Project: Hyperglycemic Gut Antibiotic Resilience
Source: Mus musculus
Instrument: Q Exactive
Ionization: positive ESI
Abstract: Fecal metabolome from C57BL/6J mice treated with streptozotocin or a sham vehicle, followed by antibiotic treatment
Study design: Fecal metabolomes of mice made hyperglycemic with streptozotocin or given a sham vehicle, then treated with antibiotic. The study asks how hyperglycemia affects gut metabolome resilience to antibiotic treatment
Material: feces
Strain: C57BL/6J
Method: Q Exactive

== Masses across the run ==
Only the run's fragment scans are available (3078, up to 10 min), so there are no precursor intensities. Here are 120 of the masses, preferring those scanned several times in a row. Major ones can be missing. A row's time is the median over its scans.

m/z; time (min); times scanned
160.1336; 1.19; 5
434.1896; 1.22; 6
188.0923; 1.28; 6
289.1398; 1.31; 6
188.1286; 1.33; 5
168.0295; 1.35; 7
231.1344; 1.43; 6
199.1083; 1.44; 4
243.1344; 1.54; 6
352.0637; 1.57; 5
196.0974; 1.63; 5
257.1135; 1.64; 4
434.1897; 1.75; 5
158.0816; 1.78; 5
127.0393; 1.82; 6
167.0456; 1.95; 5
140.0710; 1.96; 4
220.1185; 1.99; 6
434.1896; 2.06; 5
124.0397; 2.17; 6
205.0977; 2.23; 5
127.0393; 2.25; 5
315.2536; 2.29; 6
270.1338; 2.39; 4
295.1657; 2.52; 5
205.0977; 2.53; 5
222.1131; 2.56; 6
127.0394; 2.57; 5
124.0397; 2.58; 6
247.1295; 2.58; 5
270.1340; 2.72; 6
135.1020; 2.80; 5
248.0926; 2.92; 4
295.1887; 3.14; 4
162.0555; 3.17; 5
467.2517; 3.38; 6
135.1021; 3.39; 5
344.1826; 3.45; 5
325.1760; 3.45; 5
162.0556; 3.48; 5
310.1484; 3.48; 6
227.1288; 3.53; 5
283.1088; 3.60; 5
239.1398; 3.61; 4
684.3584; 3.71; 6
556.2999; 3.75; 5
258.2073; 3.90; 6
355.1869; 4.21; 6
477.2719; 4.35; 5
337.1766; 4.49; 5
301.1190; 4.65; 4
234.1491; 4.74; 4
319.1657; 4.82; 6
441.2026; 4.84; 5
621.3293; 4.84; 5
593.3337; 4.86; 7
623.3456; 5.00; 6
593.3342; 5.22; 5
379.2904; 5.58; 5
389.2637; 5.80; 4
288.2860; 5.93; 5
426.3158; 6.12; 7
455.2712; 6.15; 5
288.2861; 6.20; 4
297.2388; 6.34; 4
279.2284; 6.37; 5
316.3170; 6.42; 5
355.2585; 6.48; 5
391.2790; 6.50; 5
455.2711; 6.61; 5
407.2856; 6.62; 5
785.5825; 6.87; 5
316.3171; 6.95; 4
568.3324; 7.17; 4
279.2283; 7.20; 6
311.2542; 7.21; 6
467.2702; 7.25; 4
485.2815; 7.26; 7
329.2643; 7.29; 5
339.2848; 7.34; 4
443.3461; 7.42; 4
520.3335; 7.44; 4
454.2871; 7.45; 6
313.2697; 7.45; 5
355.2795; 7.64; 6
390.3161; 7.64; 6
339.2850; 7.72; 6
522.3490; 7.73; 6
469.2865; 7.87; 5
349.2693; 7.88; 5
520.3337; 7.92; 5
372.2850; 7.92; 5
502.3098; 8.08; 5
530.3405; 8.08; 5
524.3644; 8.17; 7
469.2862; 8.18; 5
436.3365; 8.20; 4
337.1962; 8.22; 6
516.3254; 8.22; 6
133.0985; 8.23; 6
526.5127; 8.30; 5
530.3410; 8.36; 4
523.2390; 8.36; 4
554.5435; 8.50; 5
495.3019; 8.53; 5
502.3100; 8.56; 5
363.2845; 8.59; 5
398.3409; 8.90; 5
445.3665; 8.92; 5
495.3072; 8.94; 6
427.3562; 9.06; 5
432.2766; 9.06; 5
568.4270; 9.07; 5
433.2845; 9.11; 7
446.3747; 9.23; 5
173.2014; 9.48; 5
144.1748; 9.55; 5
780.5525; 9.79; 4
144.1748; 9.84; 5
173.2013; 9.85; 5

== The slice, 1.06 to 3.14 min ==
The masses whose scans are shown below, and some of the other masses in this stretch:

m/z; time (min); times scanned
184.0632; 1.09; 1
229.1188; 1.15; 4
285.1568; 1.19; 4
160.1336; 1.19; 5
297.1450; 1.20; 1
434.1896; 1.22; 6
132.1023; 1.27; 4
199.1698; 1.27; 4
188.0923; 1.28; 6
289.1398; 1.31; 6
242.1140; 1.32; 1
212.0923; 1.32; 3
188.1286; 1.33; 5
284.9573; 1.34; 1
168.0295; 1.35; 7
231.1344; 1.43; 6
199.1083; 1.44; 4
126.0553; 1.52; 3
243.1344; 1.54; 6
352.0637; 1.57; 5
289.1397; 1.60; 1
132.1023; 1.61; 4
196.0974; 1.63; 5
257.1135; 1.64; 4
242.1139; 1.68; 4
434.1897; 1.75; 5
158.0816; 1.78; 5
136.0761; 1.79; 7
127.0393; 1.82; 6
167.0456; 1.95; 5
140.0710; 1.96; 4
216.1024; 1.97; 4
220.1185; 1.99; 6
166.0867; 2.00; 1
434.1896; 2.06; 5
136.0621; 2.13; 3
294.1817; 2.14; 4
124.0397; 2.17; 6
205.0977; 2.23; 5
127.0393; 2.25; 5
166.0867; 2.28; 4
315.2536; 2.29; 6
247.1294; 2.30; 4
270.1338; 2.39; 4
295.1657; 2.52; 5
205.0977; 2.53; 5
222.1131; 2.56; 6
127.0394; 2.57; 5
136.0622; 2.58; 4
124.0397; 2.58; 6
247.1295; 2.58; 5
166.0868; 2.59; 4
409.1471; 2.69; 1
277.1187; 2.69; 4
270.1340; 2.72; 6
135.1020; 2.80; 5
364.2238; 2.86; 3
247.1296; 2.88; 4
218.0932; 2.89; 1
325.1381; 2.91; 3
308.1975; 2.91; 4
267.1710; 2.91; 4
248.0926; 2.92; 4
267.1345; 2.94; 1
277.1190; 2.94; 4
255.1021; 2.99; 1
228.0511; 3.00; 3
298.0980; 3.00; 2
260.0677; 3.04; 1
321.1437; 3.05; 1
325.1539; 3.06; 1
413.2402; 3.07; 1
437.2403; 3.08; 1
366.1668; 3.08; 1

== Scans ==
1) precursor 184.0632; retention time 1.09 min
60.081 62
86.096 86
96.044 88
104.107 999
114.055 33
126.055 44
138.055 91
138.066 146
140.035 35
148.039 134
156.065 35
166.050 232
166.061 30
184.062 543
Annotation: Precursor loses SO3 to 104.107. By mass alone: 104.107 C5H14NO+, 86.096 C5H12N+, 60.081 C3H10N+. Often a marker: 104.107 (choline); isomers are possible. Candidate ion formulas, none certain: C5H14NO4S+ 0.12. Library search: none.

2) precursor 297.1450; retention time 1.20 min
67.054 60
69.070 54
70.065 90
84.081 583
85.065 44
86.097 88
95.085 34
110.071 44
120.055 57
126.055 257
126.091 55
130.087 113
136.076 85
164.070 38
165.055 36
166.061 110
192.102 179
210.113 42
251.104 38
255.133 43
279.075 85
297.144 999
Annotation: Ion C14H21N2O5+, likely [M+H]+ of C14H20N2O5; structure open. (p = 0.94). Likely class: Carboxylic acids and derivatives.
Peaks: m/z 297.144 precursor | m/z 255.133 C12H19N2O4+ loss of C2H2O | m/z 251.104 C12H15N2O4+ loss of C2H6O | m/z 210.113 C11H16NO3+ loss of C3H5NO2 | m/z 192.102 C11H14NO2+ loss of C3H7NO3 | m/z 165.055 C9H9O3+ loss of C5H12N2O2 | m/z 164.070 C9H10NO2+ loss of C5H11NO3 | m/z 136.076 C8H10NO+ loss of C6H11NO4 | m/z 130.087 C6H12NO2+ loss of C8H9NO3 | m/z 126.091 C7H12NO+ loss of C7H9NO4 | m/z 126.055 C6H8NO2+ loss of C8H13NO3 | m/z 95.085 C7H11+ | m/z 86.097 C5H12N+ | m/z 85.065 C5H9O+ | m/z 84.081 C5H10N+ | m/z 70.065 C4H8N+ | m/z 69.070 C5H9+ | m/z 67.054 C5H7+

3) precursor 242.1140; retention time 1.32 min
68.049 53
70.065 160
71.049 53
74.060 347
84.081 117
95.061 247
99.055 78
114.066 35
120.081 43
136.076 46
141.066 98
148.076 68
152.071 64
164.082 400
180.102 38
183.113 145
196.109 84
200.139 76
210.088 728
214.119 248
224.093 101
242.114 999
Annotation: Ion C10H16N3O4+, likely [M+H]+ of C10H15N3O4; structure open. (p = 0.82). Likely class: Carboxylic acids and derivatives.
Peaks: m/z 242.114 precursor | m/z 214.119 C9H16N3O3+ loss of CO | m/z 210.088 C9H12N3O3+ loss of CH4O | m/z 196.109 C9H14N3O2+ loss of CH2O2 | m/z 183.113 C9H15N2O2+ loss of CHNO2 | m/z 164.082 C8H10N3O+ loss of C2H6O3 | m/z 152.071 C8H10NO2+ loss of C2H6N2O2 | m/z 148.076 C9H10NO+ loss of CH6N2O3 | m/z 141.066 C6H9N2O2+ loss of C4H7NO2 | m/z 136.076 C8H10NO+ loss of C2H6N2O3 | m/z 120.081 C8H10N+ loss of C2H6N2O4 | m/z 114.066 C4H8N3O+ loss of C6H8O3 | m/z 99.055 C4H7N2O+ loss of C6H9NO3 | m/z 95.061 C5H7N2+ loss of C5H9NO4 | m/z 84.081 C5H10N+ loss of C5H6N2O4 | m/z 74.060 C3H8NO+ loss of C7H8N2O3 | m/z 71.049 C4H7O+ loss of C6H9N3O3 | m/z 70.065 C4H8N+ loss of C6H8N2O4 | m/z 68.049 C4H6N+ loss of C6H10N2O4
Chance of each structure for C10H15N3O4 [M+H]+: COCC(NC(=O)C1CCCN1C#N)C(=O)O (in silico), p=0.08 | 2-imino-3-methylene-5-(carboxy-threoninyl)pyrrolidine, C=C1CC(C(=O)NC(C(=O)O)C(C)O)NC1=N, p=0.04 | not listed, p=0.88

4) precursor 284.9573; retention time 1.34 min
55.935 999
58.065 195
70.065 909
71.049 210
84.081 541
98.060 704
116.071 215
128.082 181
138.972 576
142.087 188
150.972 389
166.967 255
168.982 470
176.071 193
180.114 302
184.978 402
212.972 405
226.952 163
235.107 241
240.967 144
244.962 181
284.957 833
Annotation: Likely iron adduct ion: FeC8H7NO7+. (p = 0.76)

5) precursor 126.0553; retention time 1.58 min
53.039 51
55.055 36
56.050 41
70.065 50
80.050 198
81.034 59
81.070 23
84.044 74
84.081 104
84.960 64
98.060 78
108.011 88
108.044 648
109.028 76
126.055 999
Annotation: Ion formula C6H8NO2+; adduct and structure open. (p = 1.00).
Peaks: m/z 126.055 precursor | m/z 109.028 C6H5O2+ loss of NH3 | m/z 108.044 C6H6NO+ loss of H2O | m/z 98.060 C5H8NO+ loss of CO | m/z 84.044 C4H6NO+ loss of C2H2O | m/z 81.034 C5H5O+ loss of CH3NO | m/z 80.050 C5H6N+ loss of CH2O2 | m/z 70.065 C4H8N+ loss of C2O2 | m/z 56.050 C3H6N+ loss of C3H2O2 | m/z 55.055 C4H7+ loss of C2HNO2 | m/z 53.039 C4H5+ loss of C2H3NO2

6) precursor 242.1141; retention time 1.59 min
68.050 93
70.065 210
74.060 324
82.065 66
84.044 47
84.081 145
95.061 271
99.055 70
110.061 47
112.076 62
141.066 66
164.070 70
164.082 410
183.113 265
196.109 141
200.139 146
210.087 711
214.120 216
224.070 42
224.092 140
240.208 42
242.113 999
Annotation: Ion C10H16N3O4+, likely [M+H]+ of C10H15N3O4; structure open. (p = 0.91).
Peaks: m/z 242.113 precursor | m/z 214.120 C9H16N3O3+ loss of CO | m/z 210.087 C9H12N3O3+ loss of CH4O | m/z 196.109 C9H14N3O2+ loss of CH2O2 | m/z 183.113 C9H15N2O2+ loss of CHNO2 | m/z 164.082 C8H10N3O+ loss of C2H6O3 | m/z 164.070 C9H10NO2+ loss of CH6N2O2 | m/z 141.066 C6H9N2O2+ loss of C4H7NO2 | m/z 112.076 C6H10NO+ loss of C4H6N2O3 | m/z 110.061 C6H8NO+ loss of C4H8N2O3 | m/z 99.055 C4H7N2O+ loss of C6H9NO3 | m/z 95.061 C5H7N2+ loss of C5H9NO4 | m/z 84.081 C5H10N+ loss of C5H6N2O4 | m/z 84.044 C4H6NO+ loss of C6H10N2O3 | m/z 82.065 C5H8N+ loss of C5H8N2O4 | m/z 74.060 C3H8NO+ loss of C7H8N2O3 | m/z 70.065 C4H8N+ loss of C6H8N2O4 | m/z 68.050 C4H6N+ loss of C6H10N2O4
Chance of each structure for C10H15N3O4 [M+H]+: 2-imino-3-methylene-5-(carboxy-threoninyl)pyrrolidine, C=C1CC(C(=O)NC(C(=O)O)C(C)O)NC1=N, p=0.11 | not listed, p=0.89

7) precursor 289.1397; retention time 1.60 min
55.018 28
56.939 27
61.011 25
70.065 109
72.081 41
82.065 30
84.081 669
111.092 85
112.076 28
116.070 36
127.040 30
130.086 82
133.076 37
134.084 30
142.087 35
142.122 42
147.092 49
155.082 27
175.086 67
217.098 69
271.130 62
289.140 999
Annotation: Ion formula C12H21N2O6+; adduct and structure open. (p = 0.97).
Peaks: m/z 289.140 precursor | m/z 271.130 C12H19N2O5+ loss of H2O | m/z 217.098 C12H13N2O2+ | m/z 175.086 C10H11N2O+ | m/z 155.082 C7H11N2O2+ loss of C5H10O4 | m/z 147.092 C9H11N2+ | m/z 142.122 C8H16NO+ loss of C4H5NO5 | m/z 142.087 C7H12NO2+ loss of C5H9NO4 | m/z 133.076 C8H9N2+ | m/z 130.086 C6H12NO2+ loss of C6H9NO4 | m/z 127.040 C6H7O3+ loss of C6H14N2O3 | m/z 116.070 C5H10NO2+ loss of C7H11NO4 | m/z 112.076 C6H10NO+ loss of C6H11NO5 | m/z 111.092 C6H11N2+ loss of C6H10O6 | m/z 84.081 C5H10N+ | m/z 82.065 C5H8N+ | m/z 72.081 C4H10N+ | m/z 70.065 C4H8N+ | m/z 55.018 C3H3O+

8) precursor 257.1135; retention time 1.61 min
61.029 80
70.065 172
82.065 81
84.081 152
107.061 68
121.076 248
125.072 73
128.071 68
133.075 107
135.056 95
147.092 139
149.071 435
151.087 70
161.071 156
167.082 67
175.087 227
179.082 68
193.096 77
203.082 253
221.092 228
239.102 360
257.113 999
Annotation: Ion C11H17N2O5+, likely [M+H]+ of C11H16N2O5; structure open. (p = 0.97).
Peaks: m/z 257.113 precursor | m/z 239.102 C11H15N2O4+ loss of H2O | m/z 221.092 C11H13N2O3+ loss of 2 H2O | m/z 203.082 C11H11N2O2+ loss of 3 H2O | m/z 193.096 C10H13N2O2+ loss of CH2O2 + H2O | m/z 179.082 C9H11N2O2+ loss of C2H6O3 | m/z 175.087 C10H11N2O+ | m/z 167.082 C8H11N2O2+ loss of C3H6O3 | m/z 161.071 C9H9N2O+ | m/z 151.087 C8H11N2O+ loss of C3H6O4 | m/z 149.071 C8H9N2O+ loss of C3H8O4 | m/z 147.092 C9H11N2+ loss of C2H6O5 | m/z 135.056 C7H7N2O+ loss of C4H10O4 | m/z 133.075 C8H9N2+ loss of C3H8O5 | m/z 128.071 C6H10NO2+ loss of C5H7NO3 | m/z 125.072 C6H9N2O+ loss of C5H8O4 | m/z 121.076 C7H9N2+ loss of C4H8O5 | m/z 107.061 C6H7N2+ loss of C5H10O5 | m/z 84.081 C5H10N+ loss of C6H7NO5 | m/z 82.065 C5H8N+ loss of C6H9NO5 | m/z 70.065 C4H8N+ loss of C7H9NO5 | m/z 61.029 C2H5O2+ loss of C9H12N2O3

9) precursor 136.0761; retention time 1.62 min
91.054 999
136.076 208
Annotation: Ion formula C8H10NO+; adduct and structure open. (p = 1.00). Likely class: Benzene and substituted derivatives.
Peaks: m/z 136.076 precursor | m/z 91.054 C7H7+ loss of CH3NO

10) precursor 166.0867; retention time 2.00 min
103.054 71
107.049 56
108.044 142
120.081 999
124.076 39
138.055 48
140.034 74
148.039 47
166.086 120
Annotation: [M+H]+ of C9H11NO2, probably Phenylalanine, NC(Cc1ccccc1)C(=O)O. (p = 0.75).
Peaks: m/z 166.086 precursor | m/z 138.055 C7H8NO2+ loss of C2H4 | m/z 120.081 C8H10N+ phenylalanine immonium | m/z 108.044 C6H6NO+ loss of C3H6O | m/z 107.049 C7H7O+ loss of C2H5NO | m/z 103.054 C8H7+ loss of CH5NO2
Chance of each structure for C9H11NO2 [M+H]+: Phenylalanine, NC(Cc1ccccc1)C(=O)O, p=0.75 | not listed, p=0.25

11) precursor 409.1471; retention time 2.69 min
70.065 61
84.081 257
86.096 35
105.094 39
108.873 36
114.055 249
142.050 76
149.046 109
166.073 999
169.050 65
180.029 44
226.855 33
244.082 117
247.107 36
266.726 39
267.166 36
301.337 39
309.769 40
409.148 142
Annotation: By mass alone: 142.050 C6H8NO3+, 114.055 C5H8NO2+, 84.081 C5H10N+, 70.065 C4H8N+. Often a marker: 84.081 (lysine or pipecolate immonium); isomers are possible. No formula scored well. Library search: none.

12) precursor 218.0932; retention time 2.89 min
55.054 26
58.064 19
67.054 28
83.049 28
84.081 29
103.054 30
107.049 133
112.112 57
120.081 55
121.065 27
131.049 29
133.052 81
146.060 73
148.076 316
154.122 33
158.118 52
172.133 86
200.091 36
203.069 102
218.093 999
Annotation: [M+H]+ of C11H11N3O2; best candidate, uncertain: CN1C(=N)NC(=O)C1=Cc1ccc(O)cc1. (p = 0.63). Likely class: Carboxylic acids and derivatives.
Peaks: m/z 218.093 precursor | m/z 148.076 C9H10NO+ loss of C2H2N2O | m/z 146.060 C9H8NO+ loss of C2H4N2O | m/z 131.049 C9H7O+ loss of C2H5N3O | m/z 121.065 C8H9O+ loss of C3H3N3O | m/z 120.081 C8H10N+ loss of C3H2N2O2 | m/z 107.049 C7H7O+ loss of C4H5N3O | m/z 103.054 C8H7+ loss of C3H5N3O2 | m/z 83.049 C5H7O+ loss of C6H5N3O | m/z 67.054 C5H7+ loss of C6H5N3O2 | m/z 55.054 C4H7+ loss of C7H5N3O2
Chance of each structure for C11H11N3O2 [M+H]+: CN1C(=N)NC(=O)C1=Cc1ccc(O)cc1, p=0.63 | not listed, p=0.37

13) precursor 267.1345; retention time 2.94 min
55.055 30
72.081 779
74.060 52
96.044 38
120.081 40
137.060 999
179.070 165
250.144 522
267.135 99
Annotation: Best ion formula, uncertain: C13H19N2O4+. (p = 0.64).
Peaks: m/z 267.135 precursor | m/z 179.070 C10H11O3+ loss of C3H8N2O | m/z 137.060 C8H9O2+ loss of C5H10N2O2 | m/z 74.060 C3H8NO+ loss of C10H11NO3 | m/z 72.081 C4H10N+ loss of C9H9NO4

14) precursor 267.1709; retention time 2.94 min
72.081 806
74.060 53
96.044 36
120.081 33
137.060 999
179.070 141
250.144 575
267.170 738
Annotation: [M+H]+ of C14H22N2O3, probably COc1cc(CCC(=O)NCCCCN)ccc1O. (p = 0.77). Likely class: Phenols.
Peaks: m/z 267.170 precursor | m/z 250.144 C14H20NO3+ loss of NH3 | m/z 179.070 C10H11O3+ from *C(=O)CCc1ccc(O)c(OC)c1 | m/z 137.060 C8H9O2+ from *Cc1ccc(O)c(OC)c1 | m/z 74.060 C3H8NO+ loss of C11H15NO2 | m/z 72.081 C4H10N+ from *CCCCN
Chance of each structure for C14H22N2O3 [M+H]+: COc1cc(CCC(=O)NCCCCN)ccc1O, p=0.77 | not listed, p=0.23

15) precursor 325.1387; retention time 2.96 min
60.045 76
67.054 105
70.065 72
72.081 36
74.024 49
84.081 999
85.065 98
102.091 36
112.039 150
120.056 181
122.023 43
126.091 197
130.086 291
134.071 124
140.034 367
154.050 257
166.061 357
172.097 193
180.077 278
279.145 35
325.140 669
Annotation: By mass alone: 140.034 C6H6NO3+, 112.039 C5H6NO2+, 84.081 C5H10N+, 70.065 C4H8N+, 67.054 C5H7+, 60.045 C2H6NO+. Often a marker: 84.081 (lysine or pipecolate immonium); isomers are possible. Candidate ion formulas, none certain: C15H21N2O6+ 0.12. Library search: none.

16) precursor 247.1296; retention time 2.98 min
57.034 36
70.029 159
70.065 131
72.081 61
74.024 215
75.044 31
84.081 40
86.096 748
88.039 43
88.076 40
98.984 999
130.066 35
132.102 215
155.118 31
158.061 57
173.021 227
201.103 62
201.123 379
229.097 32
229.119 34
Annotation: Ion C10H19N2O5+, likely [M+H]+ of C10H18N2O5; structure open. A better scan would help confirm this. (p = 0.92).
Peaks: m/z 201.123 C9H17N2O3+ loss of CH2O2 | m/z 158.061 C10H8NO+ | m/z 132.102 C6H14NO2+ loss of C4H5NO3 | m/z 88.076 C4H10NO+ loss of C6H9NO4 | m/z 88.039 C3H6NO2+ loss of C7H13NO3 | m/z 86.096 C5H12N+ loss of C5H7NO5 | m/z 74.024 C2H4NO2+ loss of C8H15NO3 | m/z 72.081 C4H10N+ loss of C6H9NO5 | m/z 70.065 C4H8N+ loss of C6H11NO5 | m/z 70.029 C3H4NO+ loss of C7H15NO4
Chance of each structure for C10H18N2O5 [M+H]+: beta-Aspartylleucine, CC(C)CC(NC(=O)CC(N)C(=O)O)C(=O)O, p=0.38 | Asp-Ile, CCC(C)C(NC(=O)C(N)CC(=O)O)C(=O)O, p=0.03 | not listed, p=0.59

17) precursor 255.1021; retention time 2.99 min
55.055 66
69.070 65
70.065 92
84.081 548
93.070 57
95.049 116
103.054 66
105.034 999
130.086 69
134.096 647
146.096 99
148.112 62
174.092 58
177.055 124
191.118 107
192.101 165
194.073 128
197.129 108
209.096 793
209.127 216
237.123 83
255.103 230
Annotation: Precursor loses CH2O2 to 209.096, C6H6 to 177.055. By mass alone: 148.112 C10H14N+, 146.096 C10H12N+, 134.096 C9H12N+, 103.054 C8H7+, 93.070 C7H9+, 84.081 C5H10N+, 70.065 C4H8N+, 69.070 C5H9+, 55.055 C4H7+. Often a marker: 84.081 (lysine or pipecolate immonium); isomers are possible. No formula scored well. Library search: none.

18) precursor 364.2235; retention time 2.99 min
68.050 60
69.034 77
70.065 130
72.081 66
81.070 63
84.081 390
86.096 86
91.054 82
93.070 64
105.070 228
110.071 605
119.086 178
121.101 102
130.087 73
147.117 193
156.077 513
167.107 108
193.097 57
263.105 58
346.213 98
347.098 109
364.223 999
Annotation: Best ion formula, uncertain: C19H30N3O4+. (p = 0.52).
Peaks: m/z 364.223 precursor | m/z 346.213 C19H28N3O3+ loss of H2O | m/z 263.105 C13H15N2O4+ loss of C6H15N | m/z 193.097 C10H13N2O2+ loss of C9H17NO2 | m/z 167.107 C10H15O2+ loss of C9H15N3O2 | m/z 156.077 C6H10N3O2+ | m/z 147.117 C11H15+ | m/z 130.087 C6H12NO2+ | m/z 121.101 C9H13+ | m/z 119.086 C9H11+ | m/z 110.071 C5H8N3+ | m/z 105.070 C8H9+ | m/z 93.070 C7H9+ | m/z 91.054 C7H7+ | m/z 86.096 C5H12N+ | m/z 84.081 C5H10N+ | m/z 81.070 C6H9+ | m/z 72.081 C4H10N+ | m/z 70.065 C4H8N+ | m/z 69.034 C4H5O+ | m/z 68.050 C4H6N+

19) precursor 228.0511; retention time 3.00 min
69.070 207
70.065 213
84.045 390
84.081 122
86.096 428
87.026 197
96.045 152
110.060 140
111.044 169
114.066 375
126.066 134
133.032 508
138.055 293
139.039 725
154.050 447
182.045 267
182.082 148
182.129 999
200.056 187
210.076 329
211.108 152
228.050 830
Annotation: Best ion formula, uncertain: C9H10NO6+. A better scan would help confirm this.

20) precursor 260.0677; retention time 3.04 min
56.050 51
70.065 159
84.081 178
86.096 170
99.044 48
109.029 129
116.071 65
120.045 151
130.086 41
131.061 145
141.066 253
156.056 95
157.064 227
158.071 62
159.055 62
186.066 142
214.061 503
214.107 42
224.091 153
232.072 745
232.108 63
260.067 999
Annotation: Ion C12H10N3O4+, likely [M+H]+ of C12H9N3O4; structure open. (p = 0.86).
Peaks: m/z 260.067 precursor | m/z 232.072 C11H10N3O3+ loss of CO | m/z 214.061 C11H8N3O2+ loss of CH2O2 | m/z 186.066 C10H8N3O+ loss of C2H2O3 | m/z 159.055 C9H7N2O+ loss of C3H3NO3 | m/z 158.071 C9H8N3+ loss of C3H2O4 | m/z 156.056 C9H6N3+ loss of C3H4O4 | m/z 131.061 C8H7N2+ loss of C4H3NO4 | m/z 120.045 C7H6NO+ loss of C5H4N2O3 | m/z 109.029 C6H5O2+ loss of C6H5N3O2
Chance of each structure for C12H9N3O4 [M+H]+: 6-(1,3-benzodioxol-5-ylamino)pyrazine-2-carboxylic acid, O=C(O)c1cncc(Nc2ccc3c(c2)OCO3)n1, p=0.18 | not listed, p=0.82

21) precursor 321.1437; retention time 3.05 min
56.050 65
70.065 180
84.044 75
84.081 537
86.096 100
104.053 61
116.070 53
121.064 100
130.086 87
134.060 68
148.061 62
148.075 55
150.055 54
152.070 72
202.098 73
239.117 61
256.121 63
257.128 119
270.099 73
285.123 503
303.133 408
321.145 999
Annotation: Precursor loses H2O to 303.133, 2 H2O to 285.123, CH2O2 + H2O to 257.128. Candidate ion formulas, none certain: C16H21N2O5+ 0.59. Top candidate: [M+H]+ of C16H20N2O5. Assuming C16H21N2O5+: peaks explained: 303.133 C16H19N2O4+, 285.123 C16H17N2O3+, 257.128 C15H17N2O2+, 239.117 C15H15N2O+, 152.070 C8H10NO2+, 150.055 C8H8NO2+, 148.075 C9H10NO+, 148.061 C5H10NO4+, 134.060 C8H8NO+, 130.086 C6H12NO2+, 121.064 C8H9O+, 116.070 C5H10NO2+, 86.096 C5H12N+, 84.081 C5H10N+, 84.044 C4H6NO+, 70.065 C4H8N+, 56.050 C3H6N+. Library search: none.

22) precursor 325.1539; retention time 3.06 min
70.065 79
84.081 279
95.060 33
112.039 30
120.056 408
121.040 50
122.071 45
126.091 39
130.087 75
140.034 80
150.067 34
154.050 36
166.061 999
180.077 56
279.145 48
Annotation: Candidate ion formulas, none certain: C19H21N2O3+ 0.83. Top candidate: [M+H]+ of C19H20N2O3. Assuming C19H21N2O3+: peaks explained: 140.034 C6H6NO3+, 130.087 C6H12NO2+, 121.040 C6H5N2O+, 84.081 C5H10N+, 70.065 C4H8N+. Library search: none.

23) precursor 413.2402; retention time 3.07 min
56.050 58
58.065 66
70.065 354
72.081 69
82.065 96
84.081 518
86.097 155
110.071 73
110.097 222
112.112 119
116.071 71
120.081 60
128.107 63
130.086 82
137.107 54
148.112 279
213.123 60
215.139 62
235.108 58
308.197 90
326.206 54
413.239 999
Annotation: Best ion formula, uncertain: C19H33N4O6+. (p = 0.50).
Peaks: m/z 413.239 precursor | m/z 326.206 C16H28N3O4+ loss of C3H5NO2 | m/z 308.197 C16H26N3O3+ loss of C3H7NO3 | m/z 235.108 C12H15N2O3+ loss of C7H18N2O3 | m/z 215.139 C10H19N2O3+ loss of C9H14N2O3 | m/z 213.123 C10H17N2O3+ | m/z 148.112 C10H14N+ | m/z 137.107 C8H13N2+ | m/z 130.086 C6H12NO2+ | m/z 128.107 C7H14NO+ | m/z 120.081 C8H10N+ | m/z 116.071 C5H10NO2+ | m/z 112.112 C7H14N+ | m/z 110.097 C7H12N+ | m/z 110.071 C5H8N3+ | m/z 86.097 C5H12N+ | m/z 84.081 C5H10N+ | m/z 82.065 C5H8N+ | m/z 72.081 C4H10N+ | m/z 70.065 C4H8N+ | m/z 58.065 C3H8N+ | m/z 56.050 C3H6N+

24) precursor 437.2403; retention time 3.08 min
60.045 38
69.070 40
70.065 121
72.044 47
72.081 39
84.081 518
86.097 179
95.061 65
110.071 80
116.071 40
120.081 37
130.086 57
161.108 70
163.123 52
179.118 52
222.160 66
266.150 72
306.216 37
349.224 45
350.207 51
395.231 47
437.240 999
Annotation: By mass alone: 120.081 C8H10N+, 116.071 C5H10NO2+, 95.061 C5H7N2+, 86.097 C5H12N+, 84.081 C5H10N+, 72.081 C4H10N+, 72.044 C3H6NO+, 70.065 C4H8N+, 69.070 C5H9+, 60.045 C2H6NO+. Often a marker: 86.097 (leucine or isoleucine immonium), 84.081 (lysine or pipecolate immonium), 70.065 (proline immonium); isomers are possible. Candidate ion formulas, none certain: C21H33N4O6+ 0.18. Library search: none.

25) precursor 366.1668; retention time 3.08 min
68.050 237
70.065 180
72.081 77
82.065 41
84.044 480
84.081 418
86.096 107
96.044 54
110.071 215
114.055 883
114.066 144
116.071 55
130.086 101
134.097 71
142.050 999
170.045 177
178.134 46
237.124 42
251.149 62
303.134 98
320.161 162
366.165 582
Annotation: Best ion formula, uncertain: C17H24N3O6+. Another ion of the same compound would help confirm this. (p = 0.61).
Peaks: m/z 366.165 precursor | m/z 320.161 C16H22N3O4+ loss of CH2O2 | m/z 303.134 C16H19N2O4+ loss of CH5NO2 | m/z 237.124 C12H17N2O3+ loss of C5H7NO3 | m/z 178.134 C10H16N3+ loss of C7H8O6 | m/z 170.045 C7H8NO4+ loss of C10H16N2O2 | m/z 142.050 C6H8NO3+ | m/z 134.097 C9H12N+ | m/z 130.086 C6H12NO2+ | m/z 116.071 C5H10NO2+ | m/z 114.066 C4H8N3O+ | m/z 114.055 C5H8NO2+ | m/z 110.071 C5H8N3+ | m/z 96.044 C5H6NO+ | m/z 86.096 C5H12N+ | m/z 84.081 C5H10N+ | m/z 84.044 C4H6NO+ | m/z 82.065 C5H8N+ | m/z 72.081 C4H10N+ | m/z 70.065 C4H8N+ | m/z 68.050 C4H6N+

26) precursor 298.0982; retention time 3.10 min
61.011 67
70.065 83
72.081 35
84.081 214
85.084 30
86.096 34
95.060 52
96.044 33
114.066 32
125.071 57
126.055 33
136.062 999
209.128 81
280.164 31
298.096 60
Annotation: [M+H]+ of C11H15N5O3S, probably 5'-methylthioadenosine, CSCC1OC(n2cnc3c(N)ncnc32)C(O)C1O. (p = 0.83). Likely class: 5'-deoxyribonucleosides.
Peaks: m/z 298.096 precursor | m/z 136.062 C5H6N5+ protonated adenine | m/z 125.071 C6H9N2O+ loss of C5H7N3O2S | m/z 95.060 C5H7N2+ | m/z 84.081 C5H10N+ | m/z 70.065 C4H8N+ | m/z 61.011 C2H5S+
Chance of each structure for C11H15N5O3S [M+H]+: 5'-methylthioadenosine, CSCC1OC(n2cnc3c(N)ncnc32)C(O)C1O, p=0.83 | not listed, p=0.17

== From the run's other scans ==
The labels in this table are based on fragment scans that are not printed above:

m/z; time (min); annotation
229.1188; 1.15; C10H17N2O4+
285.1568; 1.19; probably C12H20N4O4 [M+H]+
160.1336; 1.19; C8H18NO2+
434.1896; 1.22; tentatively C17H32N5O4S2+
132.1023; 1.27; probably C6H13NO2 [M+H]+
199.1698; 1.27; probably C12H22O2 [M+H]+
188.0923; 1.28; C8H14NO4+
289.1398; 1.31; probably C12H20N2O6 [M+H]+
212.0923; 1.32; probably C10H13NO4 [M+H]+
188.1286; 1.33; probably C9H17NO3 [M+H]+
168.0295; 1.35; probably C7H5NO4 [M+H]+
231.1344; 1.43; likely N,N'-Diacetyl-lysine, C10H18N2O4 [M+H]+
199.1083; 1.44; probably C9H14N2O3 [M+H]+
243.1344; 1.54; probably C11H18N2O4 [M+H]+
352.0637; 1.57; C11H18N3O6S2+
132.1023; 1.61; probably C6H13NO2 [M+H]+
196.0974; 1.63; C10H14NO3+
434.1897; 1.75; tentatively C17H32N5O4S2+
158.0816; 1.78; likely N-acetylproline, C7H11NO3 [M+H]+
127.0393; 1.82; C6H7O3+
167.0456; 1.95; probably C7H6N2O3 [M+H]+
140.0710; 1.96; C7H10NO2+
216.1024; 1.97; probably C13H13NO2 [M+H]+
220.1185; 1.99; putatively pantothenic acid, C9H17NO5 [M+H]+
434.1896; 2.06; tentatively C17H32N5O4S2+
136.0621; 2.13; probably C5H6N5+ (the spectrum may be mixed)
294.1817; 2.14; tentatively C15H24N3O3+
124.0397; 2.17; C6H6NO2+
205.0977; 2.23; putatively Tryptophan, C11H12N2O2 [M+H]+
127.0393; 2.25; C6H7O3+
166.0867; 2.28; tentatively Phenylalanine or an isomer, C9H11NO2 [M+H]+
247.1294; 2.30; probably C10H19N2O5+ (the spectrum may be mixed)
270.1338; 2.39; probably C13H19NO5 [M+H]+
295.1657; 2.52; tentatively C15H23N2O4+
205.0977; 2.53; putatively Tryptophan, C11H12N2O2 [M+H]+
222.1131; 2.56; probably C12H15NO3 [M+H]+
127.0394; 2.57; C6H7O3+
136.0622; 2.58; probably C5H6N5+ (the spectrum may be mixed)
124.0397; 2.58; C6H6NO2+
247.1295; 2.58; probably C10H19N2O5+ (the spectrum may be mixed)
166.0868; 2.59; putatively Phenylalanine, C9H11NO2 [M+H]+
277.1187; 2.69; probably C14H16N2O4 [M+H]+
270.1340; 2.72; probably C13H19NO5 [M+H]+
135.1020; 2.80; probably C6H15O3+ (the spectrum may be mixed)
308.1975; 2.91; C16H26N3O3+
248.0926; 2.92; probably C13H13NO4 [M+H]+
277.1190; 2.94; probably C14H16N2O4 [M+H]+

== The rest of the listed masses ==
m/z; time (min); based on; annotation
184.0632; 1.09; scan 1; not assigned
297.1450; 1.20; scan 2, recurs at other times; probably C14H20N2O5 [M+H]+ (perhaps background, or a peak's tail)
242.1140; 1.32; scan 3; probably C10H15N3O4 [M+H]+
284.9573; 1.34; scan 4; probably an iron adduct ion
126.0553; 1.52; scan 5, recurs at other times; C6H8NO2+ (perhaps background, or a peak's tail)
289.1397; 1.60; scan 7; C12H21N2O6+
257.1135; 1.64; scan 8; probably C11H16N2O5 [M+H]+
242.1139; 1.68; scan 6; probably C10H15N3O4 [M+H]+
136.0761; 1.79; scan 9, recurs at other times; C8H10NO+ (perhaps background, or a peak's tail)
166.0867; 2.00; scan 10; likely Phenylalanine, C9H11NO2 [M+H]+
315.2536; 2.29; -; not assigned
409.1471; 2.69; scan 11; not assigned
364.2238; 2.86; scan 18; tentatively C19H30N3O4+
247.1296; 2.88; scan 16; probably C10H18N2O5 [M+H]+
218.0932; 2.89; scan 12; tentatively CN1C(=N)NC(=O)C1=Cc1ccc(O)cc1, C11H11N3O2 [M+H]+
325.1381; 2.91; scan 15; not assigned
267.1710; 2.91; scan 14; likely COc1cc(CCC(=O)NCCCCN)ccc1O, C14H22N2O3 [M+H]+
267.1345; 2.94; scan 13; tentatively C13H19N2O4+
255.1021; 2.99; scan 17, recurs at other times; not assigned (perhaps background, or a peak's tail)
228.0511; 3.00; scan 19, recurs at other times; tentatively C9H10NO6+ (perhaps background, or a peak's tail)
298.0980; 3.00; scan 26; likely 5'-methylthioadenosine, C11H15N5O3S [M+H]+
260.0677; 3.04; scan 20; probably C12H9N3O4 [M+H]+
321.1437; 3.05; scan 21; not assigned
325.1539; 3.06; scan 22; not assigned
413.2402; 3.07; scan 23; tentatively C19H33N4O6+
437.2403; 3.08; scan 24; not assigned
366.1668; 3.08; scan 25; tentatively C17H24N3O6+